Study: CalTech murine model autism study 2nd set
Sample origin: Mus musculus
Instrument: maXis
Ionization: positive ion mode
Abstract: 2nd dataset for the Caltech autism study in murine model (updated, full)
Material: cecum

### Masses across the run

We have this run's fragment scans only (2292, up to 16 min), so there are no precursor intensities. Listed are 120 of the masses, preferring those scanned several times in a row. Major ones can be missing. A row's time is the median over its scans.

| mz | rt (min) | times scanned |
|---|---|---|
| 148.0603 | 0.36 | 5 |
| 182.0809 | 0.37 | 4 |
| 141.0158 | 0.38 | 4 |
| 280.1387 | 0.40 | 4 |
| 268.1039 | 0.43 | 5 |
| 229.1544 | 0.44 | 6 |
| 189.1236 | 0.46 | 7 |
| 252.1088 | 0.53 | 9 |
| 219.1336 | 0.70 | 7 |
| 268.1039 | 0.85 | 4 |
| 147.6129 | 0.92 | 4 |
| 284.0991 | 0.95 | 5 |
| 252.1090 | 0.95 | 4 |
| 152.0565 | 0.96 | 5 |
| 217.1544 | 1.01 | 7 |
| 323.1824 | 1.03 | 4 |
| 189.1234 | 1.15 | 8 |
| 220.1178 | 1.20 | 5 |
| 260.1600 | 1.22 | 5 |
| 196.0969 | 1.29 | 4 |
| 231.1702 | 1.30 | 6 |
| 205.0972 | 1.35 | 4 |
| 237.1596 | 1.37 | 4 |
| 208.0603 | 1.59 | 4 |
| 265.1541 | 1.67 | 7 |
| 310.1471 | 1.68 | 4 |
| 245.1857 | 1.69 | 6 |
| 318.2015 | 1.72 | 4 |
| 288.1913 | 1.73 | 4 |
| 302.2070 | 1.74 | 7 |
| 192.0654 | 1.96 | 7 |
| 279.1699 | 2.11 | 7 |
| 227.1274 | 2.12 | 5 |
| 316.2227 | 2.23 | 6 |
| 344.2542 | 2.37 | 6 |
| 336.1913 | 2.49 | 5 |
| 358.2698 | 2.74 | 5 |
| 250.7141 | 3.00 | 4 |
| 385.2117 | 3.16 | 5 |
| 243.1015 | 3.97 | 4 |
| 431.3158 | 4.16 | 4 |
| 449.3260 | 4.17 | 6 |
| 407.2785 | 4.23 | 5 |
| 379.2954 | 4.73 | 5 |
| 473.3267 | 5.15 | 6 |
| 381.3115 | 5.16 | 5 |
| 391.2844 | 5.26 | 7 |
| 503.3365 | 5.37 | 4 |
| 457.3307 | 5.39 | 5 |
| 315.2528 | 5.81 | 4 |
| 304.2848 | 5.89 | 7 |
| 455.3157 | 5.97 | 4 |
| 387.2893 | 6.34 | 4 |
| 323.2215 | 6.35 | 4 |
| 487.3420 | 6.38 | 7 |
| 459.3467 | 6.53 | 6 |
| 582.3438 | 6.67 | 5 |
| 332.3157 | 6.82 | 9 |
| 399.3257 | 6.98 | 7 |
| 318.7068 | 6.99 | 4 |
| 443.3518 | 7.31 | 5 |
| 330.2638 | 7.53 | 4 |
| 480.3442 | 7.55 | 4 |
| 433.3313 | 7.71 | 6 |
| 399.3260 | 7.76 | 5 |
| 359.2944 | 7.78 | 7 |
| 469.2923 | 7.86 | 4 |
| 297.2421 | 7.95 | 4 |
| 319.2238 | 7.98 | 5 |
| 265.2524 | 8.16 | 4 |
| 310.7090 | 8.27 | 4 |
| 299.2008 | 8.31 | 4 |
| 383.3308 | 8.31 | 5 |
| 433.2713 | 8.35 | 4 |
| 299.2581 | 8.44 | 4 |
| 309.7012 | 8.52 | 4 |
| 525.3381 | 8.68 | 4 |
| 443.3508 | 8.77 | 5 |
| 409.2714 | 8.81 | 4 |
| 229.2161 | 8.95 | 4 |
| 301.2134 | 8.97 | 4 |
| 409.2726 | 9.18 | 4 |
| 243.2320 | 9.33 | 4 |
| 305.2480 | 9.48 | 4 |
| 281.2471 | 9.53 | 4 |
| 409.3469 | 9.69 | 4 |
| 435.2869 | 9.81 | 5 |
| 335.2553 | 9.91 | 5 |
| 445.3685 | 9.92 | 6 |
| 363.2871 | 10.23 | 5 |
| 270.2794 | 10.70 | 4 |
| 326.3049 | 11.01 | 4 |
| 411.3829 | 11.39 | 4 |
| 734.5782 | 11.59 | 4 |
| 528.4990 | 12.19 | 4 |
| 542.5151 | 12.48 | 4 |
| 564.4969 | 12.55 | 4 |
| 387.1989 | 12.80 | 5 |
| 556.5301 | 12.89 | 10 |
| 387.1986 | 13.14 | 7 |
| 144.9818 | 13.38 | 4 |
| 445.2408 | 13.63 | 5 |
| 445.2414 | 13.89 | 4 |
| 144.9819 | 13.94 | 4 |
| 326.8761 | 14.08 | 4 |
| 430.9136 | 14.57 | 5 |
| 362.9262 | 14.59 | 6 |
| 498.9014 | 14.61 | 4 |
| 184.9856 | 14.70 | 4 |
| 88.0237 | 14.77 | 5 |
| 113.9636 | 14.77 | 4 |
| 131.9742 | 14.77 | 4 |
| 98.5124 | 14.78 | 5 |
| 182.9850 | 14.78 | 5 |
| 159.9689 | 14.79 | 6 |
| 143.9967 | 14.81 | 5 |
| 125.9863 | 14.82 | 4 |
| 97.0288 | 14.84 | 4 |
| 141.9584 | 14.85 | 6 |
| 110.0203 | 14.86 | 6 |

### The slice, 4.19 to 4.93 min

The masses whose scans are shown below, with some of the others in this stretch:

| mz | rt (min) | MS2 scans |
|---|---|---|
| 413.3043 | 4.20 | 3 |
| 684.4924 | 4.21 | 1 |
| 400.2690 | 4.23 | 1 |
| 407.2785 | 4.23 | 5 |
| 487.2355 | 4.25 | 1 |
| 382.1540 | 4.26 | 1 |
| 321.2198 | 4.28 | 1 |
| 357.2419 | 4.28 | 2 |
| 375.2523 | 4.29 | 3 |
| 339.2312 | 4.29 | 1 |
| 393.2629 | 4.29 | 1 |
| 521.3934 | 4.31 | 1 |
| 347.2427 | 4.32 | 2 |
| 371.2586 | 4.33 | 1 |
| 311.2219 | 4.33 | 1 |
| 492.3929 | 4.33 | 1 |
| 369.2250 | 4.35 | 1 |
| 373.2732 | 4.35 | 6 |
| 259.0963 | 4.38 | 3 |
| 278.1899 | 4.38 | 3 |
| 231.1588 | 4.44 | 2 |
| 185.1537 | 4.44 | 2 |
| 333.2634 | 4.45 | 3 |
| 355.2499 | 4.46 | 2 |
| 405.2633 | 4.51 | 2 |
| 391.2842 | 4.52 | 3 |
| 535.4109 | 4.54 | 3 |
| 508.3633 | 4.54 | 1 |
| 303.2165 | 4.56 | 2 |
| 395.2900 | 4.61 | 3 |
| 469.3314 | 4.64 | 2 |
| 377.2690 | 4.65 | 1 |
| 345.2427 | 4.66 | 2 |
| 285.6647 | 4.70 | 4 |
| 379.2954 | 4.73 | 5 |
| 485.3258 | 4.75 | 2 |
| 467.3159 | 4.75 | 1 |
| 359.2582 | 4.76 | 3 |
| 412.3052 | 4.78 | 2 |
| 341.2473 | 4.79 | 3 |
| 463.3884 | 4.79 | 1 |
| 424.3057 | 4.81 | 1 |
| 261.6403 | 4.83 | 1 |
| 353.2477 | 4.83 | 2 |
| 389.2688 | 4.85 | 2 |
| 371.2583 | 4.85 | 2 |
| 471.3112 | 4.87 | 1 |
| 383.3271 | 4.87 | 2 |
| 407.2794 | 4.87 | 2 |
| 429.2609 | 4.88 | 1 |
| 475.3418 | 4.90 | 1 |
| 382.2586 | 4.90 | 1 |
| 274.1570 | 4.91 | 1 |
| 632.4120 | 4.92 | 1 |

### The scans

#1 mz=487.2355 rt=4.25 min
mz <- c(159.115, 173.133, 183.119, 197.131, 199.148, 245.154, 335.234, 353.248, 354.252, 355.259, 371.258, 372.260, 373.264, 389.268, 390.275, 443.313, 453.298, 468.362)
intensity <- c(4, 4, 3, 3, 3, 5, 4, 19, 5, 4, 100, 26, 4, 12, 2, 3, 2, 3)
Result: Ion formula probably C24H39O8S+. A better scan would help confirm this.

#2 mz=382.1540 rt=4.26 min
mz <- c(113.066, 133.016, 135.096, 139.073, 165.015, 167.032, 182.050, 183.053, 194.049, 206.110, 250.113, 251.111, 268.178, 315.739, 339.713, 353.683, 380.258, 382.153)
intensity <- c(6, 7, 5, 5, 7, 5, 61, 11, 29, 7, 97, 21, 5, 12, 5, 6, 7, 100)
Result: C16H24N5O4S+; most likely C16H23N5O4S as [M+H]+. No structure assigned.
Annotated peaks: 382.153 precursor | 268.178 C12H22N5O2+ | 250.113 C11H16N5S+ | 182.050 C6H8N5S+ | 135.096 C5H15N2S+
Candidates for C16H23N5O4S [M+H]+, with the chance of each: CSc1nc(NCC=C(C)C)c2ncn(C3OC(CO)C(O)C3O)c2n1 (0.38) | C=C(C)CCNc1nc(SC)nc2c1ncn2C1OC(CO)C(O)C1O (0.11) | other (0.51)

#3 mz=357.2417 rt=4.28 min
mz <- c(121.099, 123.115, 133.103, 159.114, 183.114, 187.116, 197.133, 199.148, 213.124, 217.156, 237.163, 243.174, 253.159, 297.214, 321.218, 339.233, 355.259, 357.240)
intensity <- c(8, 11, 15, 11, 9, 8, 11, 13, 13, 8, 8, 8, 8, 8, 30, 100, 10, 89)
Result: The ion is C23H33O3+.
Annotated peaks: 357.240 precursor | 339.233 C23H31O2+ | 253.159 C18H21O+ | 243.174 C17H23O+ | 237.163 C18H21+ | 199.148 C15H19+ | 197.133 C15H17+

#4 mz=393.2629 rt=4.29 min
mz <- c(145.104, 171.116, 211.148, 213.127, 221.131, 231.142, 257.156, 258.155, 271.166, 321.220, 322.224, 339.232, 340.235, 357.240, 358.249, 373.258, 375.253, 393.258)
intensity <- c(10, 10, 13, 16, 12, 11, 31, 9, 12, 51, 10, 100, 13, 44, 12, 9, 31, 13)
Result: [M+H]+ of C23H36O5; a weak lead is CC(CC(=O)O)C1CCC2C3C(=O)CC4CC(O)CCC4(C)C3CC(O)C12C or something close to it.
Annotated peaks: 375.253 C23H35O4+ | 358.249 C23H34O3+• | 357.240 C23H33O3+ | 339.232 C23H31O2+ | 321.220 C23H29O+ | 213.127 C15H17O+ | 211.148 C16H19+
Candidates for C23H36O5 [M+H]+, with the chance of each: CC(CC(=O)O)C1CCC2C3C(=O)CC4CC(O)CCC4(C)C3CC(O)C12C (0.40) | 20,22-dihydrodigoxigenin, CC12CCC(O)CC1CCC1C2CC(O)C2(C)C(C3COC(=O)C3)CCC12O (0.06) | other (0.54)

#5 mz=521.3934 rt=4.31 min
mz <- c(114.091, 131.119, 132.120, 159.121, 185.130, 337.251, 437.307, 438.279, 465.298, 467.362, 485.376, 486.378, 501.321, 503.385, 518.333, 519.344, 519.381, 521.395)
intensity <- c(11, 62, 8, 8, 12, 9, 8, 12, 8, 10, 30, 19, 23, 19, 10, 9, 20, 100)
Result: The ion is C30H53N2O5+.
Annotated peaks: 521.395 precursor | 503.385 C30H51N2O4+ | 485.376 C30H49N2O3+ | 467.362 C30H47N2O2+ | 337.251 C19H33N2O3+ | 185.130 C9H17N2O2+ | 131.119 C6H15N2O+ | 114.091 C6H12NO+
Candidates for C30H52N2O5 [M+H]+, with the chance of each: CCCNC(=O)CCNC(=O)CCC(C)C1CCC2C3C(O)CC4CC(O)CCC4(C)C3CC(O)C12C (0.10) | CC(=O)NCCCCNC(=O)CCC(C)C1CCC2C3C(O)C(O)C4CC(O)CCC4(C)C3CCC12C (in silico) (0.03) | other (0.87)

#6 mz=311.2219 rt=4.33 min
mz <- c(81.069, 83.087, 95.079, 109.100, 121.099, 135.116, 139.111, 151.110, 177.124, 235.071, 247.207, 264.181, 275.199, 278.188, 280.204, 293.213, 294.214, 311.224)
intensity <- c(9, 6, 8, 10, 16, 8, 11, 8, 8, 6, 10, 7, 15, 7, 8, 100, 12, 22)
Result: The ion is C18H31O4+.
Annotated peaks: 311.224 precursor | 293.213 C18H29O3+ | 275.199 C18H27O2+ | 247.207 C17H27O+ | 139.111 C9H15O+ | 109.100 C8H13+ | 81.069 C6H9+

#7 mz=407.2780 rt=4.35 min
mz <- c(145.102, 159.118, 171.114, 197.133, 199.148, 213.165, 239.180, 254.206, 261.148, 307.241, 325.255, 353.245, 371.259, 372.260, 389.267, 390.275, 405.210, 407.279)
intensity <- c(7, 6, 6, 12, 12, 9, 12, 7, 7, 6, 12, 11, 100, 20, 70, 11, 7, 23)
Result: The ion is C24H39O5+.
Annotated peaks: 407.279 precursor | 390.275 C24H38O4+• | 389.267 C24H37O4+ | 371.259 C24H35O3+ | 353.245 C24H33O2+ | 307.241 C23H31+ | 261.148 C16H21O3+ | 213.165 C16H21+ | 199.148 C15H19+ | 197.133 C15H17+ | 159.118 C12H15+ | 145.102 C11H13+

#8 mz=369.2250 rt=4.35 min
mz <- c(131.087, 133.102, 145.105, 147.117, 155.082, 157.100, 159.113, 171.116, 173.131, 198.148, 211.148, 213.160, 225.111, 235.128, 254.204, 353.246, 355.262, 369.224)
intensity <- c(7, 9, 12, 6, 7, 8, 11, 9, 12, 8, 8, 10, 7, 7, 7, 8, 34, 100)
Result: The ion is C18H34NaO6+. Another ion of the same compound would help confirm this.

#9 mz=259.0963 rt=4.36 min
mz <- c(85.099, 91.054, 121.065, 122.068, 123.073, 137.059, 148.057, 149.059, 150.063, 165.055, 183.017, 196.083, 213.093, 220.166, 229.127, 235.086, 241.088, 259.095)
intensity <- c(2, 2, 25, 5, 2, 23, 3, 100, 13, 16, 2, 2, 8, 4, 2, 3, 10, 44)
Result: O-Desmethylangolensin, CC(C(=O)c1ccc(O)cc1O)c1ccc(O)cc1; C15H14O4, [M+H]+. No standard was run. Class: Stilbenes.
Annotated peaks: 259.095 precursor | 213.093 C14H13O2+ | 165.055 C9H9O3+ (*C(C)C(=O)c1ccc(O)cc1O) | 149.059 C9H9O2+ (*C(=O)C(C)c1ccc(O)cc1) | 137.059 C8H9O2+ | 121.065 C8H9O+ (*C(C)c1ccc(O)cc1)
Candidates for C15H14O4 [M+H]+, with the chance of each: O-Desmethylangolensin, CC(C(=O)c1ccc(O)cc1O)c1ccc(O)cc1 (0.94) | other (0.06)

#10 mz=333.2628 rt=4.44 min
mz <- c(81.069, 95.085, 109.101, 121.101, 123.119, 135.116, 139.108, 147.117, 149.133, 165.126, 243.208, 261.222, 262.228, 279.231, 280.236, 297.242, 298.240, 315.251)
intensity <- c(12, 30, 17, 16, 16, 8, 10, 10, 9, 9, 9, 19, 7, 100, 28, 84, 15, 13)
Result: C18H37O5+; most likely C18H36O5 as [M+H]+. No structure assigned. Class: Fatty Acyls.
Annotated peaks: 315.251 C18H35O4+ | 297.242 C18H33O3+ | 279.231 C18H31O2+ | 261.222 C18H29O+ | 165.126 C11H17O+ | 149.133 C11H17+ | 147.117 C11H15+ | 135.116 C10H15+ | 121.101 C9H13+ | 109.101 C8H13+ | 95.085 C7H11+ | 81.069 C6H9+

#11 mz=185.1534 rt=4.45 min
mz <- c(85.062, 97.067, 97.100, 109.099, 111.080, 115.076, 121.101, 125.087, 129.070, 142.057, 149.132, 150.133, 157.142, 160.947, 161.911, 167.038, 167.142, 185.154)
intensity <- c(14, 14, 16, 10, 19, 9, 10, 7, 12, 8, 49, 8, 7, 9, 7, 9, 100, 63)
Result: The ion is C11H21O2+.

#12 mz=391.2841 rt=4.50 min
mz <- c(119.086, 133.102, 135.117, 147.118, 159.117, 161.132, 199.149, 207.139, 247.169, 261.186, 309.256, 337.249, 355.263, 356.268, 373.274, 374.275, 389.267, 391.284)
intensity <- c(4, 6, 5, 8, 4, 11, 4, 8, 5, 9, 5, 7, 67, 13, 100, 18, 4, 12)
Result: Level 3: C24H40O5 | [M+H-H2O]+ | cholic acid or isomer | CC(CCC(=O)O)C1CCC2C3C(O)CC4CC(O)CCC4(C)C3CC(O)C12C.
Annotated peaks: 391.284 precursor | 373.274 C24H37O3+ | 355.263 C24H35O2+ | 309.256 C23H33+ | 247.169 C16H23O2+ | 207.139 C13H19O2+ | 199.149 C15H19+ | 161.132 C12H17+ | 159.117 C12H15+ | 147.118 C11H15+ | 135.117 C10H15+ | 133.102 C10H13+ | 119.086 C9H11+

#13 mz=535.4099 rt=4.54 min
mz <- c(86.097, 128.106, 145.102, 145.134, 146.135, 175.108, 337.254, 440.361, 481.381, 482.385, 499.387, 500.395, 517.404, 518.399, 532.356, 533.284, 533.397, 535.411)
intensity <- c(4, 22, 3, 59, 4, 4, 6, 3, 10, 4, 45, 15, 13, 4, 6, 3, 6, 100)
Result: C31H55N2O5+; most likely C31H54N2O5 as [M+H]+. No structure assigned. Class: Steroids and steroid derivatives.
Annotated peaks: 535.411 precursor | 517.404 C31H53N2O4+ | 500.395 C31H52N2O3+• | 499.387 C31H51N2O3+ | 481.381 C31H49N2O2+ | 175.108 C7H15N2O3+ | 145.134 C7H17N2O+ | 145.102 C11H13+ | 128.106 C7H14NO+ | 86.097 C5H12N+
Candidates for C31H54N2O5 [M+H]+, with the chance of each: CC(=O)NCCCCCNC(=O)CCC(C)C1CCC2C3C(O)C(O)C4CC(O)CCC4(C)C3CCC12C (in silico) (0.16) | other (0.84)

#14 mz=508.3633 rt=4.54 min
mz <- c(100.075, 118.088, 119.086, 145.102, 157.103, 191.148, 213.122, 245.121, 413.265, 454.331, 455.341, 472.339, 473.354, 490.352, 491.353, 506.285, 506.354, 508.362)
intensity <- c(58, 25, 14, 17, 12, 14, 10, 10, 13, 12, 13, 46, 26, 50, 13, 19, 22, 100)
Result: The ion is C29H50NO6+. Class: Steroids and steroid derivatives.
Annotated peaks: 508.362 precursor | 490.352 C29H48NO5+ | 473.354 C29H47NO4+• | 472.339 C29H46NO4+ | 454.331 C29H44NO3+ | 245.121 C18H15N+• | 145.102 C11H13+ | 119.086 C9H11+ | 100.075 C5H10NO+

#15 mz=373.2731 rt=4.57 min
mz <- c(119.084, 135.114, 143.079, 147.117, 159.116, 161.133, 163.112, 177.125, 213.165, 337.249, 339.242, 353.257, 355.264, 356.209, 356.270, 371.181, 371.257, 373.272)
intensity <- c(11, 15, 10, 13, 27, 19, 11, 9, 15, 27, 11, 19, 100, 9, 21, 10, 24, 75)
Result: The ion is C24H37O3+.
Annotated peaks: 373.272 precursor | 355.264 C24H35O2+ | 213.165 C16H21+ | 163.112 C11H15O+ | 161.133 C12H17+ | 159.116 C12H15+ | 147.117 C11H15+

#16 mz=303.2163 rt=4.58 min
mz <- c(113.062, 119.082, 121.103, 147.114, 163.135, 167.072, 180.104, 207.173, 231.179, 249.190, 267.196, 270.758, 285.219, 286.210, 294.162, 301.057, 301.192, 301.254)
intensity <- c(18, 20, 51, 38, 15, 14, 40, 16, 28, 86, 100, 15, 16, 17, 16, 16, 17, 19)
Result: Ion formula probably C16H31O5+. Some main peaks are unassigned, so the spectrum may be mixed.

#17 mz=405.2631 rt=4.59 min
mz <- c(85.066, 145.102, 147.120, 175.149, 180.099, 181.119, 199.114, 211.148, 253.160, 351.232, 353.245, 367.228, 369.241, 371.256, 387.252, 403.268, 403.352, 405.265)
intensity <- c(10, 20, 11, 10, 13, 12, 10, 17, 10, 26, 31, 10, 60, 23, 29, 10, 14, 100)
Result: C24H37O5+; most likely C24H36O5 as [M+H]+. No structure assigned.

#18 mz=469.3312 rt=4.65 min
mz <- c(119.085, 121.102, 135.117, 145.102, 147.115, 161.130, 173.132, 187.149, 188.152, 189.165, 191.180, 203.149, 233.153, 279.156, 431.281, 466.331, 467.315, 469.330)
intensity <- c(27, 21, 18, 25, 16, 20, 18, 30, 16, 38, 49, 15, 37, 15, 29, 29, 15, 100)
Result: Ion formula probably C30H45O4+.

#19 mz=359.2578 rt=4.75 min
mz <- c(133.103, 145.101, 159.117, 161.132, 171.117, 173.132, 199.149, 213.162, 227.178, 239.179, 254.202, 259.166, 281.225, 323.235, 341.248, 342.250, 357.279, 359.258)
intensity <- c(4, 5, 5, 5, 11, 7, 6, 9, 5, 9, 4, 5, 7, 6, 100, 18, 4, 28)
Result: The ion is C23H35O3+.
Annotated peaks: 359.258 precursor | 341.248 C23H33O2+ | 323.235 C23H31O+ | 281.225 C21H29+ | 239.179 C18H23+ | 227.178 C17H23+ | 213.162 C16H21+ | 199.149 C15H19+ | 173.132 C13H17+ | 171.117 C13H15+ | 161.132 C12H17+ | 159.117 C12H15+ | 145.101 C11H13+

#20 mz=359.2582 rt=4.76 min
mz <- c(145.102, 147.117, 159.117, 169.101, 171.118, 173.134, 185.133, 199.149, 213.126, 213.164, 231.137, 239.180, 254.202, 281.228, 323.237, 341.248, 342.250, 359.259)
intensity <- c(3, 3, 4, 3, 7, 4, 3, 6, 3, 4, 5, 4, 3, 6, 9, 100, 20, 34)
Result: The ion is C23H35O3+. Class: Steroids and steroid derivatives.
Annotated peaks: 359.259 precursor | 341.248 C23H33O2+ | 323.237 C23H31O+ | 281.228 C21H29+ | 239.180 C18H23+ | 231.137 C15H19O2+ | 199.149 C15H19+ | 171.118 C13H15+ | 159.117 C12H15+

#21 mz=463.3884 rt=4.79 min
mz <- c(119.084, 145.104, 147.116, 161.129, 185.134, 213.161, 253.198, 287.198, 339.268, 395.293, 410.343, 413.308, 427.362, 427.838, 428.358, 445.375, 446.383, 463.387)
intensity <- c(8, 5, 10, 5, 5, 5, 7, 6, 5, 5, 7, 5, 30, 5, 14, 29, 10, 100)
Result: The ion is C28H51N2O3+.

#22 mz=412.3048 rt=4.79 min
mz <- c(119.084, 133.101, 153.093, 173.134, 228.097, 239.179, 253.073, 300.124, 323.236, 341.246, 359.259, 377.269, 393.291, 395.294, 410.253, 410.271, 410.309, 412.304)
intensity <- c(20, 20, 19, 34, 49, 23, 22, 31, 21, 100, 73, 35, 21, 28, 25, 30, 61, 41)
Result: The ion is C23H42NO5+. A better scan would help confirm this. Some main peaks are unassigned, so the spectrum may be mixed.

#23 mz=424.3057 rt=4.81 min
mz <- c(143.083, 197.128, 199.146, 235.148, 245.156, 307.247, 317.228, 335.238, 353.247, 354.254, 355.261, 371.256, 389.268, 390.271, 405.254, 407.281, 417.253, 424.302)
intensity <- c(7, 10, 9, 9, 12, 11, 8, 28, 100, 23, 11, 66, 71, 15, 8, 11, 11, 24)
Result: C24H42NO5+; most likely C24H38O5 as [M+NH4]+. No structure assigned. Class: Steroids and steroid derivatives.
Annotated peaks: 424.302 precursor | 407.281 C24H39O5+ | 389.268 C24H37O4+ | 371.256 C24H35O3+ | 354.254 C24H34O2+• | 353.247 C24H33O2+ | 335.238 C24H31O+ | 307.247 C16H35O5+

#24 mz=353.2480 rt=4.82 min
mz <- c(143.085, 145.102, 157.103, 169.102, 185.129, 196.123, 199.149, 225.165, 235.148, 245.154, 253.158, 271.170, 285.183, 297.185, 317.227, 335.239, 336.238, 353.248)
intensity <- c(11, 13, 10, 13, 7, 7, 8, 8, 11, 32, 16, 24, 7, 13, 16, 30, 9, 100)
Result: The ion is C24H33O2+.
Annotated peaks: 353.248 precursor | 335.239 C24H31O+ | 317.227 C24H29+ | 297.185 C20H25O2+ | 285.183 C19H25O2+ | 271.170 C18H23O2+ | 253.158 C18H21O+ | 245.154 C16H21O2+ | 235.148 C18H19+ | 225.165 C17H21+ | 199.149 C15H19+ | 169.102 C13H13+ | 145.102 C11H13+ | 143.085 C11H11+

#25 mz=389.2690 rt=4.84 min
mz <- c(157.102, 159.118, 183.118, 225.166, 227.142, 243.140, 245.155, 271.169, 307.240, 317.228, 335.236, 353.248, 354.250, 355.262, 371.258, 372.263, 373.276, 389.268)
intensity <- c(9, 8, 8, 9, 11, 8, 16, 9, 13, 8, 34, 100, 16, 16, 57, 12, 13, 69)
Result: The ion is C24H37O4+.
Annotated peaks: 389.268 precursor | 371.258 C24H35O3+ | 353.248 C24H33O2+ | 335.236 C24H31O+ | 317.228 C24H29+ | 307.240 C23H31+ | 271.169 C18H23O2+ | 245.155 C16H21O2+ | 227.142 C16H19O+ | 183.118 C14H15+ | 159.118 C12H15+ | 157.102 C12H13+

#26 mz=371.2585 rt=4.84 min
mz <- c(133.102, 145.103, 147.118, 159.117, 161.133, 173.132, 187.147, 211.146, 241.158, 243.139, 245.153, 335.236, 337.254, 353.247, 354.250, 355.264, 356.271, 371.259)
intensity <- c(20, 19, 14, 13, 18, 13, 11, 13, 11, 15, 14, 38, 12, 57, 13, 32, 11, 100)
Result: Elutes with scan 23, and the two masses fit one molecule, C24H38O5, as [M+NH4]+ there and [M+H-2H2O]+ here. That would make the ion C24H35O3+.
Annotated peaks: 371.259 precursor | 353.247 C24H33O2+ | 335.236 C24H31O+ | 245.153 C16H21O2+ | 243.139 C16H19O2+ | 241.158 C17H21O+ | 187.147 C14H19+ | 173.132 C13H17+ | 161.133 C12H17+ | 159.117 C12H15+ | 133.102 C10H13+

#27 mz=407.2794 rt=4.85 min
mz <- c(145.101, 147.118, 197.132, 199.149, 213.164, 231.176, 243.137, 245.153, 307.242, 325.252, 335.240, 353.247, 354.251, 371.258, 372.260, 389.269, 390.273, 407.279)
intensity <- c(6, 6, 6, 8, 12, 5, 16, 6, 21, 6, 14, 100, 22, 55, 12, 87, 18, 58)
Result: Elutes with scan 23, and the two masses fit one molecule, C24H38O5, as [M+NH4]+ there and [M+H]+ here. [M+H]+ of C24H38O5. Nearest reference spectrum 3-alpha-7-beta-12-keto, CC(CCC(=O)O)C1CCC2C3C(O)CC4CC(O)CCC4(C)C3CC(=O)C12C; the fit is partial, so an isomer is as likely. Could also be 7-Ketodeoxycholic acid (CC(CCC(=O)O)C1CCC2C3C(=O)CC4CC(O)CCC4(C)C3CC(O)C12C).
Annotated peaks: 407.279 precursor | 389.269 C24H37O4+ | 371.258 C24H35O3+ | 353.247 C24H33O2+ | 335.240 C24H31O+ | 325.252 C23H33O+ | 307.242 C23H31+ | 245.153 C16H21O2+ | 231.176 C16H23O+ | 213.164 C16H21+ | 199.149 C15H19+ | 197.132 C15H17+ | 147.118 C11H15+ | 145.101 C11H13+

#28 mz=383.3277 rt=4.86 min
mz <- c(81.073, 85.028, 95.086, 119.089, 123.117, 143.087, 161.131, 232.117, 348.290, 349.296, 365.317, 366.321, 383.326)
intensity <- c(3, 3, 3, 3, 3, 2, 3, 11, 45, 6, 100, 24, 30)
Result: C22H43N2O3+; most likely C22H42N2O3 as [M+H]+. No structure assigned.
Annotated peaks: 383.326 precursor | 365.317 C22H41N2O2+ | 348.290 C22H38NO2+

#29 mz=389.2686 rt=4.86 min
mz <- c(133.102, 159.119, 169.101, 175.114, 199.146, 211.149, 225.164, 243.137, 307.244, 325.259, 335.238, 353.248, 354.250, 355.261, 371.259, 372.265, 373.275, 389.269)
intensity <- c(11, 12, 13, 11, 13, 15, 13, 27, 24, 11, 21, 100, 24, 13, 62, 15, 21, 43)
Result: The ion is C24H37O4+.
Annotated peaks: 389.269 precursor | 371.259 C24H35O3+ | 353.248 C24H33O2+ | 335.238 C24H31O+ | 307.244 C23H31+ | 243.137 C16H19O2+ | 225.164 C17H21+ | 211.149 C16H19+ | 169.101 C13H13+ | 133.102 C10H13+

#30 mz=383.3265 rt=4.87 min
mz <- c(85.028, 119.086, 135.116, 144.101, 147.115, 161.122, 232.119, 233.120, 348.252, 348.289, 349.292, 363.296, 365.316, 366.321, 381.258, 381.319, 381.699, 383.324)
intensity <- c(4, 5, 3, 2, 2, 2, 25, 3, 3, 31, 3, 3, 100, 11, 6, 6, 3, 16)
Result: C22H43N2O3+; most likely C22H42N2O3 as [M+H]+. No structure assigned.
Annotated peaks: 383.324 precursor | 365.316 C22H41N2O2+ | 348.289 C22H38NO2+ | 119.086 C9H11+

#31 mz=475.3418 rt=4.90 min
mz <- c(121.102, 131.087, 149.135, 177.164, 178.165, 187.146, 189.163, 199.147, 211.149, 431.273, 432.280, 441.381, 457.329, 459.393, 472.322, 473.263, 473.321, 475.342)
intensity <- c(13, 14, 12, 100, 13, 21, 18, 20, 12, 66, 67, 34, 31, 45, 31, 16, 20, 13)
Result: Ion formula probably C29H47O5+.

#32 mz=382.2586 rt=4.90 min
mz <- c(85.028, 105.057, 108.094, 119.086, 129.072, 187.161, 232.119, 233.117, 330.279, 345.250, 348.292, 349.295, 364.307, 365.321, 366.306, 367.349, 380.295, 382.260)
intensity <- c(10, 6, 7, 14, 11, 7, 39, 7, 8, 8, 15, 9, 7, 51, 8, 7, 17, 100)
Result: Ion formula probably C21H36NO5+. A better scan would help confirm this.

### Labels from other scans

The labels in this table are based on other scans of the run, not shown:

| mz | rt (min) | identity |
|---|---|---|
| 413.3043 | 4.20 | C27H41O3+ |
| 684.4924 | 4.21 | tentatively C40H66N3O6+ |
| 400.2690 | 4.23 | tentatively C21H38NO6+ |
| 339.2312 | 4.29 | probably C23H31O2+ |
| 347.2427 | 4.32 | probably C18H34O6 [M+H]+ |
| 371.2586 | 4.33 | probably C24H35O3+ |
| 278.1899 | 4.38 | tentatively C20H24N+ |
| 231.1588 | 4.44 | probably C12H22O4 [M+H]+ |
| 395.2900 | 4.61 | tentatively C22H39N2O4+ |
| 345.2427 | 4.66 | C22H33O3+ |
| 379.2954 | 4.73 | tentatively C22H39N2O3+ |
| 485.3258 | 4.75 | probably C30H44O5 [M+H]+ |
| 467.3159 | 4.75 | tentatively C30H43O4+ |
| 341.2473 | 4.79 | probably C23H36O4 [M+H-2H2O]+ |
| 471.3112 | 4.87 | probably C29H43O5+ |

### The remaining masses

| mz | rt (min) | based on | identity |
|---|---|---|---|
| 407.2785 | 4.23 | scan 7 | C24H39O5+ |
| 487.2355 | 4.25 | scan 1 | tentatively C24H39O8S+ |
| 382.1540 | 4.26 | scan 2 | probably C16H23N5O4S [M+H]+ |
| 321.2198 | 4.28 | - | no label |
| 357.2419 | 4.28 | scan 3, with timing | probably [M+H-2H2O]+ of the molecule that gives 393.2629 (C23H36O5) |
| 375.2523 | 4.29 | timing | probably [M+H-H2O]+ of the molecule that gives 393.2629 (C23H36O5) |
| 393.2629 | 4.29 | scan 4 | tentatively CC(CC(=O)O)C1CCC2C3C(=O)CC4CC(O)CCC4(C)C3CC(O)C12C or an isomer, C23H36O5 [M+H]+ |
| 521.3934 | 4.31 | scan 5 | C30H53N2O5+ |
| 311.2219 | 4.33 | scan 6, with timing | probably [M+H-2H2O]+ of the molecule that gives 347.2427 (C18H34O6) |
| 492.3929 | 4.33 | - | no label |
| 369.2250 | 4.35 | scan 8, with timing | probably [M+Na]+ of the molecule that gives 347.2427 (C18H34O6) |
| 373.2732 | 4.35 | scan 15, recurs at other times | C24H37O3+ (perhaps background, or a peak's tail) |
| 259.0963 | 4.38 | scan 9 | O-Desmethylangolensin, C15H14O4 [M+H]+ |
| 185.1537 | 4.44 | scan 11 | probably C11H21O2+ |
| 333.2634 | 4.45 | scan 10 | probably C18H36O5 [M+H]+ |
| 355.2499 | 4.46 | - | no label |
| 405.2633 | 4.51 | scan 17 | probably C24H36O5 [M+H]+ |
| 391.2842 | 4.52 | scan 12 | tentatively cholic acid or an isomer, C24H40O5 [M+H-H2O]+ |
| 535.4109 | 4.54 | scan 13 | probably C31H54N2O5 [M+H]+ |
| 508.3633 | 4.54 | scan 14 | C29H50NO6+ |
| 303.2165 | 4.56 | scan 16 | tentatively C16H31O5+ (the spectrum may be mixed) |
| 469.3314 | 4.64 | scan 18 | tentatively C30H45O4+ |
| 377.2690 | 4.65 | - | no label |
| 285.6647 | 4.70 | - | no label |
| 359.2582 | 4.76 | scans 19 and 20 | C23H35O3+ |
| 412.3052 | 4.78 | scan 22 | probably C23H42NO5+ (the spectrum may be mixed) |
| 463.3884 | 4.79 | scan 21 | probably C28H51N2O3+ |
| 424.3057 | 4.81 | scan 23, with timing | probably [M+NH4]+ of the molecule that gives 407.2794 (tentatively 3-alpha-7-beta-12-keto or an isomer) |
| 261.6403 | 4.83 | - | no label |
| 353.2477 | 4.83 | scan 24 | C24H33O2+ |
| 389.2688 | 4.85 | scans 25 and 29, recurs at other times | C24H37O4+ (perhaps background, or a peak's tail) |
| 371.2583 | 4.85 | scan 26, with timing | probably [M+H-2H2O]+ of the molecule that gives 407.2794 (tentatively 3-alpha-7-beta-12-keto or an isomer) |
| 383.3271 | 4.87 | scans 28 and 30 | probably C22H42N2O3 [M+H]+ |
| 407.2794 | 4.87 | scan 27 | tentatively 3-alpha-7-beta-12-keto or an isomer, C24H38O5 [M+H]+ |
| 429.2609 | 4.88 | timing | probably [M+Na]+ of the molecule that gives 407.2794 (tentatively 3-alpha-7-beta-12-keto or an isomer) |
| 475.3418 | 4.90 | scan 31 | tentatively C29H47O5+ |
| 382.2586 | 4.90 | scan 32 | tentatively C21H36NO5+ |
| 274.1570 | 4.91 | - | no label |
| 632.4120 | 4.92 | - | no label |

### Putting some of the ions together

- At 4.29 min, 3 masses probably come from one molecule, tentatively CC(CC(=O)O)C1CCC2C3C(=O)CC4CC(O)CCC4(C)C3CC(O)C12C or an isomer (C23H36O5): 393.2629 [M+H]+, 375.2523 [M+H-H2O]+ and 357.2419 [M+H-2H2O]+.
- At 4.32 min, 3 masses probably come from one molecule, C18H34O6: 347.2427 [M+H]+, 369.2250 [M+Na]+ and 311.2219 [M+H-2H2O]+.
- At 4.87 min, 4 masses probably come from one molecule, tentatively 3-alpha-7-beta-12-keto or an isomer (C24H38O5): 407.2794 [M+H]+, 429.2609 [M+Na]+, 424.3057 [M+NH4]+ and 371.2583 [M+H-2H2O]+.